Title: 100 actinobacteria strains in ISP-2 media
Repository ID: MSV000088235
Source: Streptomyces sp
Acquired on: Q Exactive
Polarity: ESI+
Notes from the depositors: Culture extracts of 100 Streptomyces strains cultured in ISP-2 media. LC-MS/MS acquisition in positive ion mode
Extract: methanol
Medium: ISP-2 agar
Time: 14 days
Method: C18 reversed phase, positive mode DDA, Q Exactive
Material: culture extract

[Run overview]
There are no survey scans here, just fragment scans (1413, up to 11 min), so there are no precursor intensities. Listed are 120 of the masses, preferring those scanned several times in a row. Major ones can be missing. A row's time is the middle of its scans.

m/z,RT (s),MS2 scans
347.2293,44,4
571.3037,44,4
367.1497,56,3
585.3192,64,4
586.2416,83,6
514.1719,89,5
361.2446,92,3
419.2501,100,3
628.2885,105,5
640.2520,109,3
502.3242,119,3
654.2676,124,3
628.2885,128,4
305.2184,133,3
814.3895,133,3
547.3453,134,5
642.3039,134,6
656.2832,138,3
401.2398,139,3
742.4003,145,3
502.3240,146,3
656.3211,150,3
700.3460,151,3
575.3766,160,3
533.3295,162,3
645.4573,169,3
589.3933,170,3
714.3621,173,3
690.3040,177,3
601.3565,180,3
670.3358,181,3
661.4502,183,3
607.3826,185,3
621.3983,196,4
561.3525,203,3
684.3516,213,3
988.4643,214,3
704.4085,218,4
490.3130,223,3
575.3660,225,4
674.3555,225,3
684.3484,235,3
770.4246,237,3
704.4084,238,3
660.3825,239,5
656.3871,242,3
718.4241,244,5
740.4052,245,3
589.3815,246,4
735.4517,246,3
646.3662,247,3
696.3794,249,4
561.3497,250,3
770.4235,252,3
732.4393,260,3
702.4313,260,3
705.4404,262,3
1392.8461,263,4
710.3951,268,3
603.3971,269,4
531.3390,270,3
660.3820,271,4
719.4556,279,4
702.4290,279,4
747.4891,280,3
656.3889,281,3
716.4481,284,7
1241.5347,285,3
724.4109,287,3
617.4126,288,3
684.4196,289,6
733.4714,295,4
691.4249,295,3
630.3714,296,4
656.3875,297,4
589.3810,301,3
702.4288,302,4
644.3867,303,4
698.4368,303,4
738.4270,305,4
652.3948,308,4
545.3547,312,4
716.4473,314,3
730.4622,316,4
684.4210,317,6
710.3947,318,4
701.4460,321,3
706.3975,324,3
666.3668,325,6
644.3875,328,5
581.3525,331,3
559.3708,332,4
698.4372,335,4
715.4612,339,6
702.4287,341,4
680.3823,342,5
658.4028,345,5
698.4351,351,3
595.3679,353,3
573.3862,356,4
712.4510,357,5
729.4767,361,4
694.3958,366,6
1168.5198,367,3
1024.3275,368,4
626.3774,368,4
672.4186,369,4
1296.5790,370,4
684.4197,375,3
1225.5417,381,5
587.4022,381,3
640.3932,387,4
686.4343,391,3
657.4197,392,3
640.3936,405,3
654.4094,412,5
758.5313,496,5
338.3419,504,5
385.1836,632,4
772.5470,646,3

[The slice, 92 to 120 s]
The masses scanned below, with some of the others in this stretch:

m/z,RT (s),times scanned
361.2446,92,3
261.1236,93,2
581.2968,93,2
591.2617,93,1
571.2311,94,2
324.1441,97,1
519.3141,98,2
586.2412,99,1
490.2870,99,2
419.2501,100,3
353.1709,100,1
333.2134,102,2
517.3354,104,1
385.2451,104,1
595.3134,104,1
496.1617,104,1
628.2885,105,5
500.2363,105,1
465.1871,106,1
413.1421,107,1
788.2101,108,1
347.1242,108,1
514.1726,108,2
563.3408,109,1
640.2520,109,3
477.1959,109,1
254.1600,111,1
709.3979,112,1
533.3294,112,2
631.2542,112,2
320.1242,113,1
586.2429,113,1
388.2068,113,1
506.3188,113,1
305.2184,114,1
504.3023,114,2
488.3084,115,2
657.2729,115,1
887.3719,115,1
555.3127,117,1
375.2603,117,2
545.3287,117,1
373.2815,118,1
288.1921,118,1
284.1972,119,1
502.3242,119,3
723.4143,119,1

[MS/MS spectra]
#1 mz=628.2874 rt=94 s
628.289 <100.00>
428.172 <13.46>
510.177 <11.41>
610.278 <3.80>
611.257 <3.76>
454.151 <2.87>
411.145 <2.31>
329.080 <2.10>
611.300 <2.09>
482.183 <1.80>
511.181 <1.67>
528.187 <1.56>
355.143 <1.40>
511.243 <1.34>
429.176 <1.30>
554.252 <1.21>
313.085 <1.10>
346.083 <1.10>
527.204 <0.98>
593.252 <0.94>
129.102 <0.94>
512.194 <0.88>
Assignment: Candidate ion formulas, none certain: C32H42N3O10+, score 0.31. Mass differences fit H2O to 610.278. Small ions: 129.102 C6H13N2O+.

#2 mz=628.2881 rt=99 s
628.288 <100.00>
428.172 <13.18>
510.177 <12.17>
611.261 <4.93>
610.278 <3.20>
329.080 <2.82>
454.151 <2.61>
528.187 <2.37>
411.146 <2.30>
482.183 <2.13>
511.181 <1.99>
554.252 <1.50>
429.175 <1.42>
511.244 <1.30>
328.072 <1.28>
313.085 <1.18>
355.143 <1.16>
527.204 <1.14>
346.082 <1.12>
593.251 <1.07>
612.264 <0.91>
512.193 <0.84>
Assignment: Candidate ion formulas, none certain: C32H42N3O10+, score 0.24. Mass differences fit NH3 to 611.261, H2O to 610.278.

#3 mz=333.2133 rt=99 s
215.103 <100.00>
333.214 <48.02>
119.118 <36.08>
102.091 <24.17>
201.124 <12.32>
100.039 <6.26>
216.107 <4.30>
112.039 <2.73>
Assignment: Likely formula C14H28N4O5 ([M+H]+, ion C14H29N4O5+). Confidence 0.96.
Annotated peaks: 333.214 precursor; 215.103 C9H15N2O4+; 119.118 C5H15N2O+; 102.091 C5H12NO+; 100.039 C4H6NO2+
Possible structures for C14H28N4O5 [M+H]+ (probability): NCCCCCN(O)C(=O)CCC(=O)NCCCCC[N+](=O)[O-] (in silico), p=18%; other, p=82%

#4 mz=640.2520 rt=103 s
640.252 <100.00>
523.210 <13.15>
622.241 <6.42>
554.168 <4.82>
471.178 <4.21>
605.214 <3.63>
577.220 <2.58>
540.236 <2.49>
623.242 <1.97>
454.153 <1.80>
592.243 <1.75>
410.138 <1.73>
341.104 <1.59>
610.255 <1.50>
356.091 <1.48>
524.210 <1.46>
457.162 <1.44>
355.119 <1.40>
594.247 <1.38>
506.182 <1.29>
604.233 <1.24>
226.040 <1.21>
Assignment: Candidate ion formulas, none certain: C29H42N3O11S+, score 0.09. Mass differences fit H2O to 622.241, H2O + NH3 to 605.214, CH2O2 to 594.247.

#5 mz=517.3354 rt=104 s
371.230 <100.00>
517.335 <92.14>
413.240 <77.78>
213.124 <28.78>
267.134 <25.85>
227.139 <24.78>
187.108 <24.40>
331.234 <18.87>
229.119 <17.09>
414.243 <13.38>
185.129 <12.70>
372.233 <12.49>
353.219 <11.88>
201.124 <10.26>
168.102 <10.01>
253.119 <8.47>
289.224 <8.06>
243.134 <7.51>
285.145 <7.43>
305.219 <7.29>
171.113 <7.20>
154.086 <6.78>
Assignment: Likely formula C23H44N6O7 ([M+H]+, ion C23H45N6O7+). Confidence 0.78.
Annotated peaks: 517.335 precursor; 413.240 C19H33N4O6+; 371.230 C17H31N4O5+; 353.219 C17H29N4O4+; 331.234 C15H31N4O4+; 305.219 C13H29N4O4+; 289.224 C13H29N4O3+; 285.145 C13H21N2O5+; 227.139 C11H19N2O3+; 213.124 C10H17N2O3+; 187.108 C8H15N2O3+; 185.129 C9H17N2O2+; 171.113 C8H15N2O2+; 168.102 C9H14NO2+; 154.086 C8H12NO2+

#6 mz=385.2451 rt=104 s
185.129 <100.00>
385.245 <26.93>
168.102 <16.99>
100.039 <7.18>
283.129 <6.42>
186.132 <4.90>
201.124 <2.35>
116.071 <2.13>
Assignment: Likely formula C18H32N4O5 ([M+H]+, ion C18H33N4O5+). Confidence 0.81.
Annotated peaks: 385.245 precursor; 283.129 C13H19N2O5+; 185.129 C9H17N2O2+; 168.102 C9H14NO2+; 100.039 C4H6NO2+

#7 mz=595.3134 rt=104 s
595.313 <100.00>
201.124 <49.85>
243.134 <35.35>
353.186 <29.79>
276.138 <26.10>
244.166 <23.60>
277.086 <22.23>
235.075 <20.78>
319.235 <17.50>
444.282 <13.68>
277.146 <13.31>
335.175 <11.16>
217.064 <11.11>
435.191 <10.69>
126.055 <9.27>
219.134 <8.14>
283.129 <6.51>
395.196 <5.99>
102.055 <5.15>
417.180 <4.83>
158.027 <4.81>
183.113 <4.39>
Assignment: Small ions: 126.055 C6H8NO2+, 102.055 C4H8NO2+.

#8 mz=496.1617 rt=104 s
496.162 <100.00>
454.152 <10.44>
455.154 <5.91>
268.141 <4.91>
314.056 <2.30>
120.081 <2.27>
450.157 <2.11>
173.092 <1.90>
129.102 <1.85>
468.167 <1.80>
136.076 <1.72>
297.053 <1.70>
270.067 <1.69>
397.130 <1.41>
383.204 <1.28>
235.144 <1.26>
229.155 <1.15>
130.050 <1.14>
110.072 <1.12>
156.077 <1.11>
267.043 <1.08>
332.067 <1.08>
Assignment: Mass differences fit CO to 468.167, C2H2O to 454.152, CH2O2 to 450.157. Small ions: 136.076 C8H10NO+, 130.050 C5H8NO3+, 129.102 C6H13N2O+, 120.081 C8H10N+. Possible markers: 136.076 (tyrosine immonium), 120.081 (phenylalanine immonium).

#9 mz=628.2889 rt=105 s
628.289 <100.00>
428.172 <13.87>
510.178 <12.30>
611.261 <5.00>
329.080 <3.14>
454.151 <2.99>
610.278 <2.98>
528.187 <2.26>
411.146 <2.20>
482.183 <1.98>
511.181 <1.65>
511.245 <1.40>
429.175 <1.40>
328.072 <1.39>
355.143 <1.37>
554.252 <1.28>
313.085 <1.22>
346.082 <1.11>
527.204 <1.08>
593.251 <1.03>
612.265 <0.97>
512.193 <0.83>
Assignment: Candidate ion formulas, none certain: C32H42N3O10+, score 0.12. Mass differences fit NH3 to 611.261, H2O to 610.278.

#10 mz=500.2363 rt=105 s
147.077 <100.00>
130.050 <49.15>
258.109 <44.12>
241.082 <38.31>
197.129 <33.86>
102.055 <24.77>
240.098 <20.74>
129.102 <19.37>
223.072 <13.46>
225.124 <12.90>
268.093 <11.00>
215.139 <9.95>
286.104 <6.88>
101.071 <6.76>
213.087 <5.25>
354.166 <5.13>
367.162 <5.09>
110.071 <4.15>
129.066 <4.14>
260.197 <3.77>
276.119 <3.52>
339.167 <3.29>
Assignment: Small ions: 147.077 C5H11N2O3+, 130.050 C5H8NO3+, 129.102 C6H13N2O+, 102.055 C4H8NO2+, 101.071 C4H9N2O+.

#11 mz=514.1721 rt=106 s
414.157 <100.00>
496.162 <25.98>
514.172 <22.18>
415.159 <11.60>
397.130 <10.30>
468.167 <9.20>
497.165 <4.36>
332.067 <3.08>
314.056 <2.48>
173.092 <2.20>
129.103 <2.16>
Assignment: Candidate ion formulas, none certain: C23H28F3N3O5P+, score 0.16. Mass differences fit H2O to 496.162.

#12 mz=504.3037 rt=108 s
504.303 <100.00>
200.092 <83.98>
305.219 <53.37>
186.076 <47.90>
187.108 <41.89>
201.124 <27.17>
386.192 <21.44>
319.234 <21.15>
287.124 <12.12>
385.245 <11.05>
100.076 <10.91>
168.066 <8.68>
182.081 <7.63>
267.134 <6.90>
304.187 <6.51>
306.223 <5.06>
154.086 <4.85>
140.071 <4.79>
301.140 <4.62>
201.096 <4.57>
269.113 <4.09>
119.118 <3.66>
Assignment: Likely formula C22H41N5O8 ([M+H]+, ion C22H42N5O8+). Confidence 0.88.
Annotated peaks: 504.303 precursor; 386.192 C17H28N3O7+; 385.245 C18H33N4O5+; 319.234 C14H31N4O4+; 305.219 C13H29N4O4+; 304.187 C13H26N3O5+; 301.140 C13H21N2O6+; 287.124 C12H19N2O6+; 269.113 C12H17N2O5+; 267.134 C13H19N2O4+; 200.092 C9H14NO4+; 187.108 C8H15N2O3+; 186.076 C8H12NO4+; 182.081 C9H12NO3+; 168.066 C8H10NO3+; 154.086 C8H12NO2+; 140.071 C7H10NO2+; 119.118 C5H15N2O+; 100.076 C5H10NO+

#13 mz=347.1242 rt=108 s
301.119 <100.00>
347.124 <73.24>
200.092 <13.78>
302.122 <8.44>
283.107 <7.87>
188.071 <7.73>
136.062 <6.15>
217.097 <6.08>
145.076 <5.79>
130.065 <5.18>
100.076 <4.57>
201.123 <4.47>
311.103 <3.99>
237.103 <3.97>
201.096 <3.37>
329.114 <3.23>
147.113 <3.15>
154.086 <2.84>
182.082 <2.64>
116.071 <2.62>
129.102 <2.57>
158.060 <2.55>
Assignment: Likely formula C17H18N2O6 ([M+H]+, ion C17H19N2O6+). Confidence 0.87.
Annotated peaks: 347.124 precursor; 301.119 C16H17N2O4+ loss of CH2O2; 283.107 C16H15N2O3+ loss of CH2O2 + H2O; 217.097 C12H13N2O2+; 200.092 C9H14NO4+; 188.071 C11H10NO2+; 145.076 C9H9N2+; 130.065 C9H8N+; 100.076 C5H10NO+

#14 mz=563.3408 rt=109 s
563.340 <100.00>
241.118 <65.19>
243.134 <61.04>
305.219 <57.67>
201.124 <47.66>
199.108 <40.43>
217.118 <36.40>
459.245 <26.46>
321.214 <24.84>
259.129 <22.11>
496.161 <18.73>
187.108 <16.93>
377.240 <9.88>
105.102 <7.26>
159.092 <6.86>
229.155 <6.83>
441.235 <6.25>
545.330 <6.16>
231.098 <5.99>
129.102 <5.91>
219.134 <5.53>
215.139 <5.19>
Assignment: Likely formula C24H46N6O9 ([M+H]+, ion C24H47N6O9+). Confidence 0.98.
Annotated peaks: 563.340 precursor; 545.330 C24H45N6O8+ loss of H2O; 459.245 C20H35N4O8+; 377.240 C16H33N4O6+; 321.214 C13H29N4O5+; 305.219 C13H29N4O4+; 231.098 C9H15N2O5+; 229.155 C11H21N2O3+; 215.139 C10H19N2O3+; 199.108 C9H15N2O3+; 187.108 C8H15N2O3+; 159.092 C10H11N2+; 129.102 C6H13N2O+; 105.102 C4H13N2O+

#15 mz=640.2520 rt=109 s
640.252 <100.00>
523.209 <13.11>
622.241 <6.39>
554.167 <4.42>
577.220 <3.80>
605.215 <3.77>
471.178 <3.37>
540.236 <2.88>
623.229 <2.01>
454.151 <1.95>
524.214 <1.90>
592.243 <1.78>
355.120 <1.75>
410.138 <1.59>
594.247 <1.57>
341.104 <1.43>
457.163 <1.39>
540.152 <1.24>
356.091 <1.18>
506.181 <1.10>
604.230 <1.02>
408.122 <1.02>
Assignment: Candidate ion formulas, none certain: C35H39NNaO9+, score 0.37; C32H38N3O11+, score 0.08. Mass differences fit H2O to 622.241, H2O + NH3 to 605.215, CH2O2 to 594.247.

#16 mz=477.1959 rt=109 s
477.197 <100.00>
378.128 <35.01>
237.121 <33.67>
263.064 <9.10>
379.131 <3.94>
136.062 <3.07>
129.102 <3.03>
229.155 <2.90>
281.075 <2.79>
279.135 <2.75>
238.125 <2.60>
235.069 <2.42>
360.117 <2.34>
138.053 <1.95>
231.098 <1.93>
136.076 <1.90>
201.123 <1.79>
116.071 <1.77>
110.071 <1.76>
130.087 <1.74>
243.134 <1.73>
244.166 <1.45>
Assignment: Likely formula C20H30N4O8 ([M+Na]+, ion C20H30N4NaO8+). Confidence 0.98. Class: Polypeptides.
Annotated peaks: 477.197 precursor; 281.075 C10H14N2NaO6+; 263.064 C10H12N2NaO5+; 244.166 C11H22N3O3+; 237.121 C10H18N2NaO3+; 235.069 C9H12N2NaO4+; 138.053 C5H9NNaO2+; 136.076 C8H10NO+; 130.087 C6H12NO2+; 129.102 C6H13N2O+; 116.071 C5H10NO2+; 110.071 C5H8N3+
Possible structures for C20H30N4O8 [M+Na]+ (probability): CC(C)C(NC(=O)C1CCCN1C(=O)C(CCC(=O)O)NC(=O)C1CCC(=O)N1)C(=O)O (in silico), p=17%; other, p=83%

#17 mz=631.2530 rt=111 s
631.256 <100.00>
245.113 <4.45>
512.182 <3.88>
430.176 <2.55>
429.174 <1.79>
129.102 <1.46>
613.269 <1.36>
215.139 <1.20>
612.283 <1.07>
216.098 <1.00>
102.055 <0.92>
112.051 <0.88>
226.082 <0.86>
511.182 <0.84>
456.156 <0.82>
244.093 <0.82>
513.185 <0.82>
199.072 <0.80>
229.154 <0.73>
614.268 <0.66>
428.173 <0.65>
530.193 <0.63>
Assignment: Mass differences fit C8H13NO5 to 428.173. Small ions: 129.102 C6H13N2O+, 102.055 C4H8NO2+.

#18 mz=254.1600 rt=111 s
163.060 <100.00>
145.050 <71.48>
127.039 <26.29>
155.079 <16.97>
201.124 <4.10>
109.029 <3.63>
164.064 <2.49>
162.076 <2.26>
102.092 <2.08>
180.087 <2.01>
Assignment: Ion formula probably C10H24NO6+. Much of the strong signal is not assigned to this ion.

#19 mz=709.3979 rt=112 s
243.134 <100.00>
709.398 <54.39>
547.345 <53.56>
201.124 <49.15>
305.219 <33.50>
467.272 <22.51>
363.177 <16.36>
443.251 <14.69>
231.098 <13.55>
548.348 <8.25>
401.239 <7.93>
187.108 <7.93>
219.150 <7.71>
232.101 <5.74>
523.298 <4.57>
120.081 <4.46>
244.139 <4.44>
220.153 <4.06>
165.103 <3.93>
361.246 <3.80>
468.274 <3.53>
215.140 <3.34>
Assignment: Best formula C40H49FN8O3 as [M+H]+; not identified further.
Annotated peaks: 709.398 precursor; 363.177 C24H24FO2+; 305.219 C14H25N8+; 243.134 C12H15N6+; 231.098 C10H11N6O+; 187.108 C8H15N2O3+; 120.081 C8H10N+

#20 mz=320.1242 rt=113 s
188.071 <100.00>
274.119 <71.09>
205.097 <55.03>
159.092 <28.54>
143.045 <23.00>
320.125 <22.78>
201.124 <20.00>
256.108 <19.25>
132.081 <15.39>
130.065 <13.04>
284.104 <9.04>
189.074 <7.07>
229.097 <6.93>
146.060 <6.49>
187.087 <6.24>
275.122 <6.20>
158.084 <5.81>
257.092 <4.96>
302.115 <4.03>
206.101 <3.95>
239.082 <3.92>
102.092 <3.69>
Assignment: Tentatively NC(CC(=O)NC(Cc1c[nH]c2ccccc12)C(=O)O)C(=O)O or a related isomer (C15H17N3O5, [M+H]+). Confidence 0.52. Class: Carboxylic acids and derivatives.
Annotated peaks: 320.125 precursor; 302.115 C15H16N3O4+ loss of H2O; 284.104 C15H14N3O3+ loss of 2 H2O; 274.119 C14H16N3O3+ loss of CH2O2; 257.092 C14H13N2O3+ loss of CH5NO2; 256.108 C14H14N3O2+ loss of CH2O2 + H2O; 229.097 C13H13N2O2+ loss of C2H5NO3; 205.097 C11H13N2O2+; 188.071 C11H10NO2+; 187.087 C11H11N2O+; 159.092 C10H11N2+; 146.060 C9H8NO+; 143.045 C5H7N2O3+; 132.081 C9H10N+; 130.065 C9H8N+
Possible structures for C15H17N3O5 [M+H]+ (probability): NC(CC(=O)NC(Cc1c[nH]c2ccccc12)C(=O)O)C(=O)O, p=40%; aspartyltryptophan, NC(CC(=O)O)C(=O)NC(Cc1c[nH]c2ccccc12)C(=O)O, p=21%; other, p=39%

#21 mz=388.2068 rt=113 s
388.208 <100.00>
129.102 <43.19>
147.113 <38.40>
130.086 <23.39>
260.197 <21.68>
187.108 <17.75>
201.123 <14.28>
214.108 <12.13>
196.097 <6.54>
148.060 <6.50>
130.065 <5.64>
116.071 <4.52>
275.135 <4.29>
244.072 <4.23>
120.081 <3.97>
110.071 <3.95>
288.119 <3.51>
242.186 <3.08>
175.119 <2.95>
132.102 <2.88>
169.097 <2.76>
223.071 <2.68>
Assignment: Likely formula C17H29N3O7 ([M+H]+, ion C17H30N3O7+). Confidence 0.90.
Annotated peaks: 388.208 precursor; 288.119 C11H18N3O6+; 260.197 C12H26N3O3+; 242.186 C12H24N3O2+; 214.108 C10H16NO4+; 196.097 C10H14NO3+; 187.108 C8H15N2O3+; 169.097 C8H13N2O2+; 148.060 C5H10NO4+; 147.113 C6H15N2O2+; 132.102 C6H14NO2+; 130.086 C6H12NO2+; 130.065 C9H8N+; 129.102 C6H13N2O+; 120.081 C8H10N+; 116.071 C5H10NO2+; 110.071 C5H8N3+

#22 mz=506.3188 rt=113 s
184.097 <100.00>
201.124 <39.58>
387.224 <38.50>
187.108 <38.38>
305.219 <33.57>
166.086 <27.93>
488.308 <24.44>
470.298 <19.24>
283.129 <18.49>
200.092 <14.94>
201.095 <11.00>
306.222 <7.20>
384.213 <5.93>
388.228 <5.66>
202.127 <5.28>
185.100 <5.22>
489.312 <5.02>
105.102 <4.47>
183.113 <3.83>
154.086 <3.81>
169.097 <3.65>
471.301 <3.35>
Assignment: Ion formula probably C22H44N5O8+. Confidence 0.83.
Annotated peaks: 488.308 C22H42N5O7+ loss of H2O; 470.298 C22H40N5O6+ loss of 2 H2O; 387.224 C17H31N4O6+; 305.219 C13H29N4O4+; 200.092 C9H14NO4+; 187.108 C8H15N2O3+; 184.097 C9H14NO3+; 166.086 C9H12NO2+; 105.102 C4H13N2O+

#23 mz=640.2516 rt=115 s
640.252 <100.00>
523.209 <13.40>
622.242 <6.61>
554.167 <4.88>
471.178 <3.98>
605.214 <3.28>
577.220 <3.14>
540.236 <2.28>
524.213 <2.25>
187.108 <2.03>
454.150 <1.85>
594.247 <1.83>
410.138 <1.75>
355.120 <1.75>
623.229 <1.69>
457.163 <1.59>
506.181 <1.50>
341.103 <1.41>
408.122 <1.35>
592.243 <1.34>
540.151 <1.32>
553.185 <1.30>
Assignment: Candidate ion formulas, none certain: C32H38N3O11+, score 0.22; C29H42N3O11S+, score 0.21. Mass differences fit H2O to 622.242, H2O + NH3 to 605.214, CH2O2 to 594.247.

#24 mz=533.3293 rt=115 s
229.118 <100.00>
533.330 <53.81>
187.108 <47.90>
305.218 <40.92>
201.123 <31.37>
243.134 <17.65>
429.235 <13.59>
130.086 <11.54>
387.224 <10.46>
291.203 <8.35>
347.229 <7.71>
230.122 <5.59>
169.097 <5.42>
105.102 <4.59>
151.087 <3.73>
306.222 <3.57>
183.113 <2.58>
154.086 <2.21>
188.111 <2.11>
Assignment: Likely formula C23H44N6O8 ([M+H]+, ion C23H45N6O8+). Confidence 1.00. Class: Fatty Acyls.
Annotated peaks: 533.330 precursor; 429.235 C19H33N4O7+; 387.224 C17H31N4O6+; 347.229 C15H31N4O5+; 305.218 C13H29N4O4+; 291.203 C12H27N4O4+; 187.108 C8H15N2O3+; 169.097 C8H13N2O2+; 130.086 C6H12NO2+; 105.102 C4H13N2O+

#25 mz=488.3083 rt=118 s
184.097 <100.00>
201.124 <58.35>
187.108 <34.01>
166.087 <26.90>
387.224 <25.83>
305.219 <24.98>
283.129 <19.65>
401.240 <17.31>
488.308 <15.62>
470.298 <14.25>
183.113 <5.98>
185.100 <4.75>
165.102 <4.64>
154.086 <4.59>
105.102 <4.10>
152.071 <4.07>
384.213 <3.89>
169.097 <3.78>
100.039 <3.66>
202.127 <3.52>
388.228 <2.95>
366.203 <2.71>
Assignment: Likely formula C22H41N5O7 ([M+H]+, ion C22H42N5O7+). Confidence 0.88.
Annotated peaks: 488.308 precursor; 470.298 C22H40N5O6+ loss of H2O; 401.240 C18H33N4O6+ loss of C4H9NO; 387.224 C17H31N4O6+; 305.219 C13H29N4O4+; 283.129 C13H19N2O5+; 187.108 C8H15N2O3+; 184.097 C9H14NO3+; 183.113 C9H15N2O2+; 166.087 C9H12NO2+; 165.102 C9H13N2O+; 154.086 C8H12NO2+; 152.071 C8H10NO2+; 105.102 C4H13N2O+
Possible structures for C22H41N5O7 [M+H]+ (probability): NCCCCN(O)C(=O)CCC(=O)NCCCCCN(O)C(=O)CCC(=O)NCCCCC=O (in silico), p=15%; other, p=85%

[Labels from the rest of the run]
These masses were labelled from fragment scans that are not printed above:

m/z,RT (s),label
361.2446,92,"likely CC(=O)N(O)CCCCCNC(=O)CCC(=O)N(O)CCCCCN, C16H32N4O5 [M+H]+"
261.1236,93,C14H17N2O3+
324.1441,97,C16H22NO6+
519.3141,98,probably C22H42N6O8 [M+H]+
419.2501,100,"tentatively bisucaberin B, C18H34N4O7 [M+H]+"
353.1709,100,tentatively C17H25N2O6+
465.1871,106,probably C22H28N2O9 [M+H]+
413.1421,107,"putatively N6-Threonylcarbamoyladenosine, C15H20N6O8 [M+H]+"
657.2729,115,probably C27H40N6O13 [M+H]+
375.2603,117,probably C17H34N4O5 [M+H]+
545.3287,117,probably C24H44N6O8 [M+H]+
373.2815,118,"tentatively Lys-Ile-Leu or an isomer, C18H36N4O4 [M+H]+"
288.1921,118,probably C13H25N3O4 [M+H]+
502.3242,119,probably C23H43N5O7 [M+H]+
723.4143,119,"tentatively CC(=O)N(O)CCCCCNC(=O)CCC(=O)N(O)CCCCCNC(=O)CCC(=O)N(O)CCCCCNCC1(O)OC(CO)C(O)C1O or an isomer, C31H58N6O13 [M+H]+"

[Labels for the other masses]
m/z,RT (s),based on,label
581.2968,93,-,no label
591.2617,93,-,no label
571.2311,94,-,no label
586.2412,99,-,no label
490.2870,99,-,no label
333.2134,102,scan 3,probably C14H28N4O5 [M+H]+
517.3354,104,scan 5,probably C23H44N6O7 [M+H]+
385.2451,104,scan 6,probably C18H32N4O5 [M+H]+
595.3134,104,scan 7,no label
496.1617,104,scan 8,no label
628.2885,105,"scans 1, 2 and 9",no label
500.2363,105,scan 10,no label
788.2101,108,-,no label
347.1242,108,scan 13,probably C17H18N2O6 [M+H]+
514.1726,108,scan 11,no label
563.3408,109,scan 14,probably C24H46N6O9 [M+H]+
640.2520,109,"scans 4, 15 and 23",no label
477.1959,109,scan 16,probably C20H30N4O8 [M+Na]+
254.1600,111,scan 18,tentatively C10H24NO6+ (the spectrum may be mixed)
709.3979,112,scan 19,probably C40H49FN8O3 [M+H]+
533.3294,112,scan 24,probably C23H44N6O8 [M+H]+
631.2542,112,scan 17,no label
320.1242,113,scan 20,"tentatively NC(CC(=O)NC(Cc1c[nH]c2ccccc12)C(=O)O)C(=O)O or an isomer, C15H17N3O5 [M+H]+"
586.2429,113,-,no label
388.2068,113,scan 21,probably C17H29N3O7 [M+H]+
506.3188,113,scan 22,tentatively C22H44N5O8+
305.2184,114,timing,probably [M+NH4]+ of the molecule that gives 288.1921 (C13H25N3O4)
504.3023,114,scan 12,probably C22H41N5O8 [M+H]+
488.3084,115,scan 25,probably C22H41N5O7 [M+H]+
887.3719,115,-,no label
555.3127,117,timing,probably [M+Na]+ of the molecule that gives 533.3294 (C23H44N6O8)
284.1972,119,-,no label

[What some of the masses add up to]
- At 112 s, 2 masses probably come from one molecule, C23H44N6O8: 533.3294 [M+H]+ and 555.3127 [M+Na]+.
- At 118 s, 2 masses probably come from one molecule, C13H25N3O4: 288.1921 [M+H]+ and 305.2184 [M+NH4]+.